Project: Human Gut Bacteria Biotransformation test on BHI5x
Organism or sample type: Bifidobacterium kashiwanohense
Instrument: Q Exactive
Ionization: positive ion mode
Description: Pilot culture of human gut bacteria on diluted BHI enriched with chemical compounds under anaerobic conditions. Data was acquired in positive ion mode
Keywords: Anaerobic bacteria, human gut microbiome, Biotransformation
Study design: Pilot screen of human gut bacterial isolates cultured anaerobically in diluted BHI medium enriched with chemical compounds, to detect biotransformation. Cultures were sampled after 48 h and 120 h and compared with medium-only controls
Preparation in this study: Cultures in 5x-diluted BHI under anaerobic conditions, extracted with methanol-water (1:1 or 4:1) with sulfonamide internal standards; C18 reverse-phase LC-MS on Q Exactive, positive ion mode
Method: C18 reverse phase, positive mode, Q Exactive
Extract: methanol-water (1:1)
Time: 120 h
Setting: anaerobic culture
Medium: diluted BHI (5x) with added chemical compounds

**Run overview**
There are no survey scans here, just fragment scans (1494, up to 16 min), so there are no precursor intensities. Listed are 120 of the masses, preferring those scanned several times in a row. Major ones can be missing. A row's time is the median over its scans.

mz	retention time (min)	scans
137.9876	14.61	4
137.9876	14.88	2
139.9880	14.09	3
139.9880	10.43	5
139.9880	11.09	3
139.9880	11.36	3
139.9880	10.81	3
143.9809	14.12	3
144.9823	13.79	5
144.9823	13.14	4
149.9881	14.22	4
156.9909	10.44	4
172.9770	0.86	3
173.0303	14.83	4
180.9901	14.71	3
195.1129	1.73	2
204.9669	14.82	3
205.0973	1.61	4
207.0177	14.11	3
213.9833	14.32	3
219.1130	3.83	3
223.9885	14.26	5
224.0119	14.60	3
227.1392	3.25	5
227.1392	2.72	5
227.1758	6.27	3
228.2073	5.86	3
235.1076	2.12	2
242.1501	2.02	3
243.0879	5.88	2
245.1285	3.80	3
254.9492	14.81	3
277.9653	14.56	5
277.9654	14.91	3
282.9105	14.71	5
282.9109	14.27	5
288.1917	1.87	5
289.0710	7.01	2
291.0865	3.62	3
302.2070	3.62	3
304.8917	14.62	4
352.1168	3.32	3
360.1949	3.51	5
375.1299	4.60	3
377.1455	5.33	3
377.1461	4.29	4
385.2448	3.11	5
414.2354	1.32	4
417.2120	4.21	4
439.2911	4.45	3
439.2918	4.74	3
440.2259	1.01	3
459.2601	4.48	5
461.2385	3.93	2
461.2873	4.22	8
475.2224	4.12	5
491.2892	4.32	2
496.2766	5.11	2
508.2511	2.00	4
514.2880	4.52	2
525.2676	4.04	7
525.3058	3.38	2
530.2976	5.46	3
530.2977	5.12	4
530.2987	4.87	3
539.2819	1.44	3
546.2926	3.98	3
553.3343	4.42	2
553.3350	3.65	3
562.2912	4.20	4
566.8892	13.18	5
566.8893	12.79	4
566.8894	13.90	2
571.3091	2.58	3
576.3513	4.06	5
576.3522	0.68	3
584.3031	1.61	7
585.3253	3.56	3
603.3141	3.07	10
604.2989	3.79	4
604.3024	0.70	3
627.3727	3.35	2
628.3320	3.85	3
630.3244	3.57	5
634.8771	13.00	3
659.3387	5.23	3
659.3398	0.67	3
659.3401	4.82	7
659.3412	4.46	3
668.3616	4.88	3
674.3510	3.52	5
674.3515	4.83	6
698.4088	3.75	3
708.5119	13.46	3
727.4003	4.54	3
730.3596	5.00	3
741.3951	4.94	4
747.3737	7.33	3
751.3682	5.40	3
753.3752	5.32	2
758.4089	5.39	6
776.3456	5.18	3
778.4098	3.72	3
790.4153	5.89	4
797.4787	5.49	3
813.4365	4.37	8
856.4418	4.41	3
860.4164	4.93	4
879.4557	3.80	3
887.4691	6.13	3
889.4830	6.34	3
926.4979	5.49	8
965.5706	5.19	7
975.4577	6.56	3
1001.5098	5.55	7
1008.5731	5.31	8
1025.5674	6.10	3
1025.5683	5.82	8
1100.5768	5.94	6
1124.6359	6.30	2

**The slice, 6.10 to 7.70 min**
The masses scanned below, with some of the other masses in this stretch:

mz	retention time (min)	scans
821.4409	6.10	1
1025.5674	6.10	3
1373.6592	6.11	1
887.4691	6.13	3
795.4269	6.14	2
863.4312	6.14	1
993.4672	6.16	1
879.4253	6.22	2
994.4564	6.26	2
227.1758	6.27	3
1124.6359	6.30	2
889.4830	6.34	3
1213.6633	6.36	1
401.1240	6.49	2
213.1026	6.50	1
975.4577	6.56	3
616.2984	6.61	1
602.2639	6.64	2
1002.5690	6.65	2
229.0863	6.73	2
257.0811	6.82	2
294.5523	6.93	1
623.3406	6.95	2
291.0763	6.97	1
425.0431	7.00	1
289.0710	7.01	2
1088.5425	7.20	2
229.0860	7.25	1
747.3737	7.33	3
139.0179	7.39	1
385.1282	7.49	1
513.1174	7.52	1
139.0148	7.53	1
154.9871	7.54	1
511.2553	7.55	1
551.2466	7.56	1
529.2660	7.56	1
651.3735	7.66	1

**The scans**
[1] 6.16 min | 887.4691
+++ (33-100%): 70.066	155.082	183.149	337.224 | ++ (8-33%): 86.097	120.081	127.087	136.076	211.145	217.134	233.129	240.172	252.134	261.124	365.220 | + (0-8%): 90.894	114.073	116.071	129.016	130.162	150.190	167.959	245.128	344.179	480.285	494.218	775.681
Ion C46H63N8O10+, likely [M+H]+ of C46H62N8O10; structure open. Confidence 0.97. Likely class: Carboxylic acids and derivatives.
Annotated peaks: 70.066 C4H8N+ | 86.097 C5H12N+ | 116.071 C5H10NO2+ | 120.081 C8H10N+ | 127.087 C6H11N2O+ | 136.076 C8H10NO+ | 155.082 C7H11N2O2+ | 183.149 C10H19N2O+ | 211.145 C11H19N2O2+ | 217.134 C13H17N2O+ | 233.129 C13H17N2O2+ | 240.172 C12H22N3O2+ | 245.128 C14H17N2O2+ | 252.134 C12H18N3O3+ | 261.124 C14H17N2O3+ | 344.179 C10H26N5O8+
Candidates for C46H62N8O10 [M+H]+, with the chance of each: CCC(C)C(NC(=O)C1CCCN1C(=O)CNC(=O)C1CCCN1C(=O)C(Cc1ccccc1)NC(=O)C1CCCN1C(=O)C(N)Cc1ccc(O)cc1)C(=O)N1CCCC1C(=O)O 49% | CC(C)CC(NC(=O)C1CCCN1C(=O)CNC(=O)C1CCCN1C(=O)C(Cc1ccccc1)NC(=O)C1CCCN1C(=O)C(N)Cc1ccc(O)cc1)C(=O)N1CCCC1C(=O)O (in silico) 4% | none of these 47%

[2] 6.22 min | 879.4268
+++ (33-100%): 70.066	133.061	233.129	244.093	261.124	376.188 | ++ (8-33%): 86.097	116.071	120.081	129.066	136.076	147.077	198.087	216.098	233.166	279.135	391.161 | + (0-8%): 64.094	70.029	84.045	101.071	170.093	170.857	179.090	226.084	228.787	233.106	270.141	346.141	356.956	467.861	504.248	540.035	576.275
Ion C43H59N8O12+, likely [M+H]+ of C43H58N8O12; structure open. Confidence 0.99.
Annotated peaks: 70.029 C3H4NO+ | 70.066 C4H8N+ | 84.045 C4H6NO+ | 86.097 C5H12N+ | 101.071 C4H9N2O+ | 116.071 C5H10NO2+ | 120.081 C8H10N+ | 129.066 C5H9N2O2+ | 133.061 C4H9N2O3+ | 136.076 C8H10NO+ | 147.077 C5H11N2O3+ | 198.087 C8H12N3O3+ | 216.098 C8H14N3O4+ | 226.084 C10H8N7+ | 233.129 C13H17N2O2+ | 233.166 C14H21N2O+ | 244.093 C9H14N3O5+ | 261.124 C14H17N2O3+ | 576.275 C37H38NO5+

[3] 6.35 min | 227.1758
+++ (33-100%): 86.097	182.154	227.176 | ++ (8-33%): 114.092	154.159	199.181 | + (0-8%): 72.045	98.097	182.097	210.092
Ion formula C12H23N2O2+; adduct and structure open. Confidence 1.00. Likely class: Carboxylic acids and derivatives.
Annotated peaks: 86.097 C5H12N+ | 114.092 C6H12NO+ | 154.159 C10H20N+ | 182.154 C11H20NO+ | 199.181 C11H23N2O+ | 227.176 C12H23N2O2+ (precursor)

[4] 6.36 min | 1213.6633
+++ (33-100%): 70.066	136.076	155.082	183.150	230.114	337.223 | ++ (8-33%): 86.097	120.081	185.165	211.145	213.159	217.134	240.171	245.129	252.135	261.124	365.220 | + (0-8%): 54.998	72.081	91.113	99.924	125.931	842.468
Ion C61H89N12O14+, likely [M+H]+ of C61H88N12O14; structure open. Confidence 0.98.
Annotated peaks: 70.066 C4H8N+ | 72.081 C4H10N+ | 86.097 C5H12N+ | 120.081 C8H10N+ | 136.076 C8H10NO+ | 155.082 C7H11N2O2+ | 183.150 C10H19N2O+ | 185.165 C10H21N2O+ | 211.145 C11H19N2O2+ | 213.159 C11H21N2O2+ | 217.134 C13H17N2O+ | 240.171 C12H22N3O2+ | 245.129 C14H17N2O2+ | 252.135 C12H18N3O3+ | 261.124 C14H17N2O3+
Candidates for C61H88N12O14 [M+H]+, with the chance of each: CCC(C)C(NC(=O)C1CCCN1C(=O)CNC(=O)C1CCCN1C(=O)C(Cc1ccccc1)NC(=O)C1CCCN1C(=O)C(Cc1ccc(O)cc1)NC(=O)C(NC(=O)C(N)CC(C)C)C(C)C)C(=O)N1CCCC1C(=O)NC(CC(N)=O)C(=O)O 49% | none of these 51%

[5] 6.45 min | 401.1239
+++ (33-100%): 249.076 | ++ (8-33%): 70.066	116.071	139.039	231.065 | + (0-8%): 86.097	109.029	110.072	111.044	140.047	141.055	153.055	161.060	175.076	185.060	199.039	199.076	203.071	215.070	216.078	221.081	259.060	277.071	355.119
Ion C21H21O8+, likely [M+H]+ of C21H20O8; structure open. Confidence 0.96.
Annotated peaks: 109.029 C6H5O2+ | 139.039 C7H7O3+ | 221.081 C12H13O4+ | 231.065 C13H11O4+ | 249.076 C13H13O5+ | 259.060 C14H11O5+

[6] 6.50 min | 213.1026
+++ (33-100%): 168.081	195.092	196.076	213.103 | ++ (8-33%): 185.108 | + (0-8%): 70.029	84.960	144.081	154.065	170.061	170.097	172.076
Ion C13H13N2O+, likely [M+H]+ of C13H12N2O; structure open. Confidence 0.86.
Annotated peaks: 70.029 C3H4NO+ | 144.081 C10H10N+ | 168.081 C12H10N+ | 170.097 C12H12N+ | 185.108 C12H13N2+ | 195.092 C13H11N2+ | 196.076 C13H10NO+ | 213.103 C13H13N2O+ (precursor)
Candidates for C13H12N2O [M+H]+, with the chance of each: 2-(1H-indol-3-yl)-2,3-dihydro-1H-pyridin-4-one, O=C1C=CNC(c2c[nH]c3ccccc23)C1 6% | 1-(4,9-dihydro-3H-pyrido[3,4-b]indol-1-yl)ethanone, CC(=O)C1=NCCc2c1[nH]c1ccccc21 4% | none of these 90%

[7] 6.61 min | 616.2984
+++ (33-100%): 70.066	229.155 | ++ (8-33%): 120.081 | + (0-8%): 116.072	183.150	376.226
Ion C30H42N5O9+, likely [M+H]+ of C30H41N5O9; structure open. Confidence 0.97.
Annotated peaks: 70.066 C4H8N+ | 120.081 C8H10N+ | 183.150 C10H19N2O+ | 229.155 C11H21N2O3+
Candidates for C30H41N5O9 [M+H]+, with the chance of each: CCC(C)C(NC(=O)C1CCCN1C(=O)C(Cc1ccccc1)NC(=O)C(CCC(=O)O)NC(=O)C1CCC(=O)N1)C(=O)O (in silico) 12% | CC(C)CC(NC(=O)C1CCCN1C(=O)C(Cc1ccccc1)NC(=O)C(CCC(=O)O)NC(=O)C1CCC(=O)N1)C(=O)O (in silico) 9% | none of these 79%

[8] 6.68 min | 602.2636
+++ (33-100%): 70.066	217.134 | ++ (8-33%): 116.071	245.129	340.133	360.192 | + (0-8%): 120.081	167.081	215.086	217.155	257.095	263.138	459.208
Ion C29H40N5O7S+, likely [M+H]+ of C29H39N5O7S; structure open. Confidence 0.99. Likely class: Polypeptides.
Annotated peaks: 70.066 C4H8N+ | 116.071 C5H10NO2+ | 167.081 C8H11N2O2+ | 217.134 C13H17N2O+ | 245.129 C14H17N2O2+ | 340.133 C15H22N3O4S+
Candidates for C29H39N5O7S [M+H]+, with the chance of each: CSCCC(NC(=O)C1CCC(=O)N1)C(=O)N1CCCC1C(=O)NC(Cc1ccccc1)C(=O)N1CCCC1C(=O)O (in silico) 21% | none of these 79%

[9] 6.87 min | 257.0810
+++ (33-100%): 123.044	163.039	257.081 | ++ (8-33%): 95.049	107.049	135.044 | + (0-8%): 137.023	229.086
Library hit: Dihydrodaidzein; C15H12O4; [M+H]+; O=C1c2ccc(O)cc2OCC1c1ccc(O)cc1. Compound class: Isoflavonoids.
Annotated peaks: 95.049 C6H7O+ from *c1ccc(O)cc1 | 107.049 C7H7O+ | 123.044 C7H7O2+ | 135.044 C8H7O2+ | 137.023 C7H5O3+ | 163.039 C9H7O3+ from *C1COc2cc(O)ccc2C1=O | 229.086 C14H13O3+ | 257.081 C15H13O4+ (precursor)

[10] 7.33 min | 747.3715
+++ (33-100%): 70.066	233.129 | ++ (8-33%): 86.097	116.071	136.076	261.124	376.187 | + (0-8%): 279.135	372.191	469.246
Ion C39H51N6O9+, likely [M+H]+ of C39H50N6O9; structure open. Confidence 0.98. Likely class: Polypeptides.
Annotated peaks: 70.066 C4H8N+ | 86.097 C5H12N+ | 116.071 C5H10NO2+ | 136.076 C8H10NO+ | 233.129 C13H17N2O2+ | 261.124 C14H17N2O3+ | 279.135 C14H19N2O4+ | 376.187 C19H26N3O5+ | 469.246 C25H33N4O5+
Candidates for C39H50N6O9 [M+H]+, with the chance of each: CC(C)CC(NC(=O)C(Cc1ccccc1)NC(=O)C1CCC(=O)N1)C(=O)N1CCCC1C(=O)NC(Cc1ccc(O)cc1)C(=O)N1CCCC1C(=O)O (in silico) 10% | none of these 90%

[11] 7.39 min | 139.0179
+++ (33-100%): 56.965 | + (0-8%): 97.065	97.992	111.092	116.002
Reads as calcium adduct ion (CaC4H7N2O+). A better scan would help confirm this. Confidence 0.90.

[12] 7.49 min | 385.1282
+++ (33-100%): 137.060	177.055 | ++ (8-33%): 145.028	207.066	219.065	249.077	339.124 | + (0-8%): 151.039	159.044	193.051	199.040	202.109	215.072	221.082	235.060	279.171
Ion C21H21O7+, likely [M+H]+ of C21H20O7; structure open. Confidence 0.99.
Annotated peaks: 137.060 C8H9O2+ | 145.028 C9H5O2+ | 151.039 C8H7O3+ | 177.055 C10H9O3+ | 207.066 C11H11O4+ | 219.065 C12H11O4+ | 249.077 C13H13O5+ | 339.124 C20H19O5+

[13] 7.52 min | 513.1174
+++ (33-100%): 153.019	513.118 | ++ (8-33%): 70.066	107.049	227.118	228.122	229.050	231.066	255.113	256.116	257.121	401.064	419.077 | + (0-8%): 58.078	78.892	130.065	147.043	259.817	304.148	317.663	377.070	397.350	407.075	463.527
Low-mass fragments fit 130.065 C9H8N+, 107.049 C7H7O+, 70.066 C4H8N+. Formula: undetermined. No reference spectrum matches.

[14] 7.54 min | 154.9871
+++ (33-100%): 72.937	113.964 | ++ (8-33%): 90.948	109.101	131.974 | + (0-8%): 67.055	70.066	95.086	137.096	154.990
Reads as inorganic or metal-containing ion. Confidence 0.80.

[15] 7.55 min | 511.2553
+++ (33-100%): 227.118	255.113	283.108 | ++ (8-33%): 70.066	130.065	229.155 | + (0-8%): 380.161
Ion C27H35N4O6+, likely [M+H]+ of C27H34N4O6; structure open. Confidence 0.96.
Annotated peaks: 70.066 C4H8N+ | 130.065 C9H8N+ | 227.118 C14H15N2O+ | 229.155 C11H21N2O3+ | 255.113 C15H15N2O2+ | 283.108 C16H15N2O3+

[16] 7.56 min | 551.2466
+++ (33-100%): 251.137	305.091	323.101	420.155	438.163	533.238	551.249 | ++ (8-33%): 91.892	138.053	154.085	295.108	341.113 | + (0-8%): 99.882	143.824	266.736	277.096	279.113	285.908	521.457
Ion C27H36N4NaO7+, likely [M+Na]+ of C27H36N4O7; structure open. Confidence 0.85.
Annotated peaks: 138.053 C5H9NNaO2+ | 154.085 C6H13NNaO2+ | 251.137 C11H20N2NaO3+ | 279.113 C17H15N2O2+ | 295.108 C17H15N2O3+ | 305.091 C16H14N2NaO3+ | 323.101 C16H16N2NaO4+ | 438.163 C21H25N3NaO6+ | 533.238 C27H34N4NaO6+ | 551.249 C27H36N4NaO7+ (precursor)

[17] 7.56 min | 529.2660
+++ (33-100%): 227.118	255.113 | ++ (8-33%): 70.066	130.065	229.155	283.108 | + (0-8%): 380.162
Comes out with scan 16, and together they fit one molecule, C27H36N4O7, as [M+Na]+ there and [M+H]+ here. So this ion is probably C27H37N4O7+.
Annotated peaks: 70.066 C4H8N+ | 130.065 C9H8N+ | 227.118 C14H15N2O+ | 229.155 C11H21N2O3+ | 255.113 C15H15N2O2+ | 283.108 C16H15N2O3+ | 380.162 C21H22N3O4+

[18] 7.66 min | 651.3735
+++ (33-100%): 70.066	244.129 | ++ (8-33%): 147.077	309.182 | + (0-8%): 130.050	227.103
Ion formula probably C31H51N6O9+. Confidence 0.77.
Annotated peaks: 70.066 C4H8N+ | 130.050 C5H8NO3+ | 147.077 C5H11N2O3+ | 227.103 C10H15N2O4+ | 244.129 C10H18N3O4+

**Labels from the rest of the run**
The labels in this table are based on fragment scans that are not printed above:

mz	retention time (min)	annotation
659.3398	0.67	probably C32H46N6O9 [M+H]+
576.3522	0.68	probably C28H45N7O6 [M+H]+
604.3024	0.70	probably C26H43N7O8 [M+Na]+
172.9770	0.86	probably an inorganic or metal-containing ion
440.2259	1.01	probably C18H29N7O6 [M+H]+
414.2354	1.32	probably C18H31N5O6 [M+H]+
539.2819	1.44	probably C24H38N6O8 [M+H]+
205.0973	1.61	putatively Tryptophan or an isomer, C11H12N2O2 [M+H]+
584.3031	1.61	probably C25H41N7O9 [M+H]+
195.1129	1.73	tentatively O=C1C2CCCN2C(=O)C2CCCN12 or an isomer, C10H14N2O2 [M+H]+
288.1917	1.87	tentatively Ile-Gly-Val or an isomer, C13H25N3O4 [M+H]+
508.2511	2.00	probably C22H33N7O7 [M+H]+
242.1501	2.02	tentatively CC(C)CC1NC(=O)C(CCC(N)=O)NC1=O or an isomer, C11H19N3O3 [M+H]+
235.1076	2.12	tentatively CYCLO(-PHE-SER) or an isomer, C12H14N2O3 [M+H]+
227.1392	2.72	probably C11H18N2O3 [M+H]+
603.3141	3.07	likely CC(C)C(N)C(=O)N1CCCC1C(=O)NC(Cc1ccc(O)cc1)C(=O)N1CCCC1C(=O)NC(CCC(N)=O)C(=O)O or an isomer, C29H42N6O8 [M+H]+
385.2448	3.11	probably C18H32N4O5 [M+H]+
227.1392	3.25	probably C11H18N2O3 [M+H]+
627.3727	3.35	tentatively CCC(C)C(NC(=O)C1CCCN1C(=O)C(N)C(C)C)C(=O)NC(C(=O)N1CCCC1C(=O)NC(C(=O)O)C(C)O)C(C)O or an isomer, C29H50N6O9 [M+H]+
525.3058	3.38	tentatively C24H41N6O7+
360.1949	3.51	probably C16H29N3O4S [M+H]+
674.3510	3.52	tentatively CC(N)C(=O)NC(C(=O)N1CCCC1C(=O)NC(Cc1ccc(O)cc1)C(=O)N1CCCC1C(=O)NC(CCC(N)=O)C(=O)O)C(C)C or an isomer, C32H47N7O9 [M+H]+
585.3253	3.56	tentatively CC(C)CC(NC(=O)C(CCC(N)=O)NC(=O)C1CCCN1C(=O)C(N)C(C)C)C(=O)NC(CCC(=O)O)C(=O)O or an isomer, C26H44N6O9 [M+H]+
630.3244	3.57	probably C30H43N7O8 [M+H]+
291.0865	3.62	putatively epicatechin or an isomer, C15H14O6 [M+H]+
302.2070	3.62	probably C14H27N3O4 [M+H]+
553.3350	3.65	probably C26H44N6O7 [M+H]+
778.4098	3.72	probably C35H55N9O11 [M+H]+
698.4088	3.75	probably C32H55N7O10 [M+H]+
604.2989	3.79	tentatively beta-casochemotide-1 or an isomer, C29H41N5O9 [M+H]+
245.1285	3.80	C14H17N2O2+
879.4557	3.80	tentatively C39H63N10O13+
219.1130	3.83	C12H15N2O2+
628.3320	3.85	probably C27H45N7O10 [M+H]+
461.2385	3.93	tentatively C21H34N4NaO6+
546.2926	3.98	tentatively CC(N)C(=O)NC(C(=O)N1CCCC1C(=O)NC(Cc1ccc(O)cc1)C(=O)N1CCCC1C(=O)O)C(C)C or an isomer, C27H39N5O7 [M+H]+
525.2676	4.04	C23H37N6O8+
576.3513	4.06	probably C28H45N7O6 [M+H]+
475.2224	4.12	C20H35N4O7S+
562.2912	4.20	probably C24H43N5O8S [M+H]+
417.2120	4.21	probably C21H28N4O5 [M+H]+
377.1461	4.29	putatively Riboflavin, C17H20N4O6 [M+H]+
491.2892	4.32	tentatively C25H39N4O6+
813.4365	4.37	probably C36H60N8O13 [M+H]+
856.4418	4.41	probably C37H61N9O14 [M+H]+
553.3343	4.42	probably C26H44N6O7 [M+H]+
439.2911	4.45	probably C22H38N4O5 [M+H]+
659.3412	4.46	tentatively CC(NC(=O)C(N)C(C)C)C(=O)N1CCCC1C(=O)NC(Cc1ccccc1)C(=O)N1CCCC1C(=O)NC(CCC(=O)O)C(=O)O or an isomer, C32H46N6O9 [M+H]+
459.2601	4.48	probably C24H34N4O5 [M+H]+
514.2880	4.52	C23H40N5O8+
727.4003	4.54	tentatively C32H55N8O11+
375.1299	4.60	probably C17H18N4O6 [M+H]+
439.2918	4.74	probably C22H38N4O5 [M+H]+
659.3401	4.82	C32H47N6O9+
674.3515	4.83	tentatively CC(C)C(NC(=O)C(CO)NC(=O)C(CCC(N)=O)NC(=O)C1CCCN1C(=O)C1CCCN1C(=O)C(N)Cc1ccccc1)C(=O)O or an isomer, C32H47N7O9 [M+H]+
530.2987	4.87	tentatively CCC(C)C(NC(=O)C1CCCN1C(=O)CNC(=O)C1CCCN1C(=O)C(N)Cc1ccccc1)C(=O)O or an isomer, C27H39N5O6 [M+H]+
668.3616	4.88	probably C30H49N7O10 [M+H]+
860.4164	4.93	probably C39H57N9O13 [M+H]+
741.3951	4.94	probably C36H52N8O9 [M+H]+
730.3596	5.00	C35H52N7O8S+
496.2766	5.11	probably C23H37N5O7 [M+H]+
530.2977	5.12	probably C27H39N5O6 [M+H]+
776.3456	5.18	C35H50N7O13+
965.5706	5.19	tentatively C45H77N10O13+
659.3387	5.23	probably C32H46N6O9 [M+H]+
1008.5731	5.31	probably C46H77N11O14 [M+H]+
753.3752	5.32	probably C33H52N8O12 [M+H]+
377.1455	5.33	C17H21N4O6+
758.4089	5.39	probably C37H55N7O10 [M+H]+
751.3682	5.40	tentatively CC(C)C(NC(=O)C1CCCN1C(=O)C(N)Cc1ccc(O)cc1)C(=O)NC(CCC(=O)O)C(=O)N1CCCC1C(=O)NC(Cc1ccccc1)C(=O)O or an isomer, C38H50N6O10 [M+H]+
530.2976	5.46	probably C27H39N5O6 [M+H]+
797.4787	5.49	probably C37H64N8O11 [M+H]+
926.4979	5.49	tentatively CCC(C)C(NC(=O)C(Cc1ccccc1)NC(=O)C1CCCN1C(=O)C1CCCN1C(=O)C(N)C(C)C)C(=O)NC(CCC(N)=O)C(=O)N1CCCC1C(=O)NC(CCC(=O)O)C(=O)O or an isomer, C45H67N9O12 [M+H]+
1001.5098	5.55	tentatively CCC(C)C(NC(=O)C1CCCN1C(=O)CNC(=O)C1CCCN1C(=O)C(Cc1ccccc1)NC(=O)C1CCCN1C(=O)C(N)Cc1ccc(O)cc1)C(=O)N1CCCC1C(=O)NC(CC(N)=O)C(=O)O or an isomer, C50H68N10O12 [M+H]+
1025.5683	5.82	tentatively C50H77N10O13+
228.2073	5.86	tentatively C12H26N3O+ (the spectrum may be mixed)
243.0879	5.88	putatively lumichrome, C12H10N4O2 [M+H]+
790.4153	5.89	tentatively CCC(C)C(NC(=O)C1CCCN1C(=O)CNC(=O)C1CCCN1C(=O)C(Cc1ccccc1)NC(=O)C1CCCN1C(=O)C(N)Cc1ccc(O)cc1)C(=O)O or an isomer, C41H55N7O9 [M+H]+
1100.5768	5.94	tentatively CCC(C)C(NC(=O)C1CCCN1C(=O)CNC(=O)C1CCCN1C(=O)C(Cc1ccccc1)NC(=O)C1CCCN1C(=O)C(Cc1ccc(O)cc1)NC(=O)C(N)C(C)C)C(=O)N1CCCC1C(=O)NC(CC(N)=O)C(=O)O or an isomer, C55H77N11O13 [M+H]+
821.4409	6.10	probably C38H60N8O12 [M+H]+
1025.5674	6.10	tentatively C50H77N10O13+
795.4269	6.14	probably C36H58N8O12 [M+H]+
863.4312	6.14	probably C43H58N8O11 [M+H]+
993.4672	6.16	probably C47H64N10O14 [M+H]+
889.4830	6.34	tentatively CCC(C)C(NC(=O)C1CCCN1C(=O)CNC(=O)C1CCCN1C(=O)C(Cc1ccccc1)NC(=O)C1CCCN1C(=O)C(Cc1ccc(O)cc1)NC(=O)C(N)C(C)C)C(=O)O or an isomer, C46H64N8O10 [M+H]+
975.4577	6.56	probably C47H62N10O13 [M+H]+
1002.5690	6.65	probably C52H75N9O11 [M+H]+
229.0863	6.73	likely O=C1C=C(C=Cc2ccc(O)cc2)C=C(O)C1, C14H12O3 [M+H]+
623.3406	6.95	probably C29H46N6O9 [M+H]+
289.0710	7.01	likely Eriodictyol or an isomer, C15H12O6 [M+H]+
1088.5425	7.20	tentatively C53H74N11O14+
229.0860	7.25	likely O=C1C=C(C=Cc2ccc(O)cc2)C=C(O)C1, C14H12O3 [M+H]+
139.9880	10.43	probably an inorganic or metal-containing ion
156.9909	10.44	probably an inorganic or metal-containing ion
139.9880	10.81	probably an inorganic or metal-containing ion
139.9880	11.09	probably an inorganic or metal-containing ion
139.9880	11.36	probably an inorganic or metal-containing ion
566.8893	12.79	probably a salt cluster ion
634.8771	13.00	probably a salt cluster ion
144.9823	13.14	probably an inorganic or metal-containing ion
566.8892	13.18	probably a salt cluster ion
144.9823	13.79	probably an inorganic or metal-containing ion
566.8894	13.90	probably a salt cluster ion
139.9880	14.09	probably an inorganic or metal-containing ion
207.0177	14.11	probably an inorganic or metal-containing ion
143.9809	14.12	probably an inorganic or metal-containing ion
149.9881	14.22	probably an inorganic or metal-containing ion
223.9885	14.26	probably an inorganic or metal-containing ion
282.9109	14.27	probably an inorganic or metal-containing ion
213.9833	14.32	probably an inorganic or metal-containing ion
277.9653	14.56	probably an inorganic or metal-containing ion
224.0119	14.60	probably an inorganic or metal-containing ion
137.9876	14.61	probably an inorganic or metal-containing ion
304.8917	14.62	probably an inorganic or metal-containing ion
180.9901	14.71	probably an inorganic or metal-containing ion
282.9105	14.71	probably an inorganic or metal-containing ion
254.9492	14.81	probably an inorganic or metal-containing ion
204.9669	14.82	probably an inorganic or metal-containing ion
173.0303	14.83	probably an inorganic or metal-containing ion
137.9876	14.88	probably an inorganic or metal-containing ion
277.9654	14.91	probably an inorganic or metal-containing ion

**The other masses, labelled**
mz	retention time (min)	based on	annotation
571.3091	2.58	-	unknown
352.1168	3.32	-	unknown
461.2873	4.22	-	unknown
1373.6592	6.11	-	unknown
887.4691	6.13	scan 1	probably C46H62N8O10 [M+H]+
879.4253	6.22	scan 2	probably C43H58N8O12 [M+H]+
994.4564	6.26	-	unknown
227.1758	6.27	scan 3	C12H23N2O2+
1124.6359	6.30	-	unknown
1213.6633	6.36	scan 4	probably C61H88N12O14 [M+H]+
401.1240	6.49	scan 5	probably C21H20O8 [M+H]+
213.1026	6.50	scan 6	probably C13H12N2O [M+H]+
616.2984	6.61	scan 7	probably C30H41N5O9 [M+H]+
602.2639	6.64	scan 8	probably C29H39N5O7S [M+H]+
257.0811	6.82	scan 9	putatively Dihydrodaidzein, C15H12O4 [M+H]+
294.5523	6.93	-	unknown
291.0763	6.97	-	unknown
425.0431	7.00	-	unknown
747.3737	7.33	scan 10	probably C39H50N6O9 [M+H]+
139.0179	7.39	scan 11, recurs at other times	probably a calcium adduct ion (perhaps background, or a peak's tail)
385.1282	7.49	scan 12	probably C21H20O7 [M+H]+
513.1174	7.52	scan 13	unknown
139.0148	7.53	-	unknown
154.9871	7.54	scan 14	probably an inorganic or metal-containing ion
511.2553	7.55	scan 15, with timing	probably [M+H-H2O]+ of the molecule that gives 529.2660 (C27H36N4O7)
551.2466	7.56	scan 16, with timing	probably [M+Na]+ of the molecule that gives 529.2660 (C27H36N4O7)
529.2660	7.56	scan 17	probably C27H36N4O7 [M+H]+
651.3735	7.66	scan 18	tentatively C31H51N6O9+
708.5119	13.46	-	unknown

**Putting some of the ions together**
- At 7.56 min, 3 masses probably come from one molecule, C27H36N4O7: 529.2660 [M+H]+, 551.2466 [M+Na]+ and 511.2553 [M+H-H2O]+.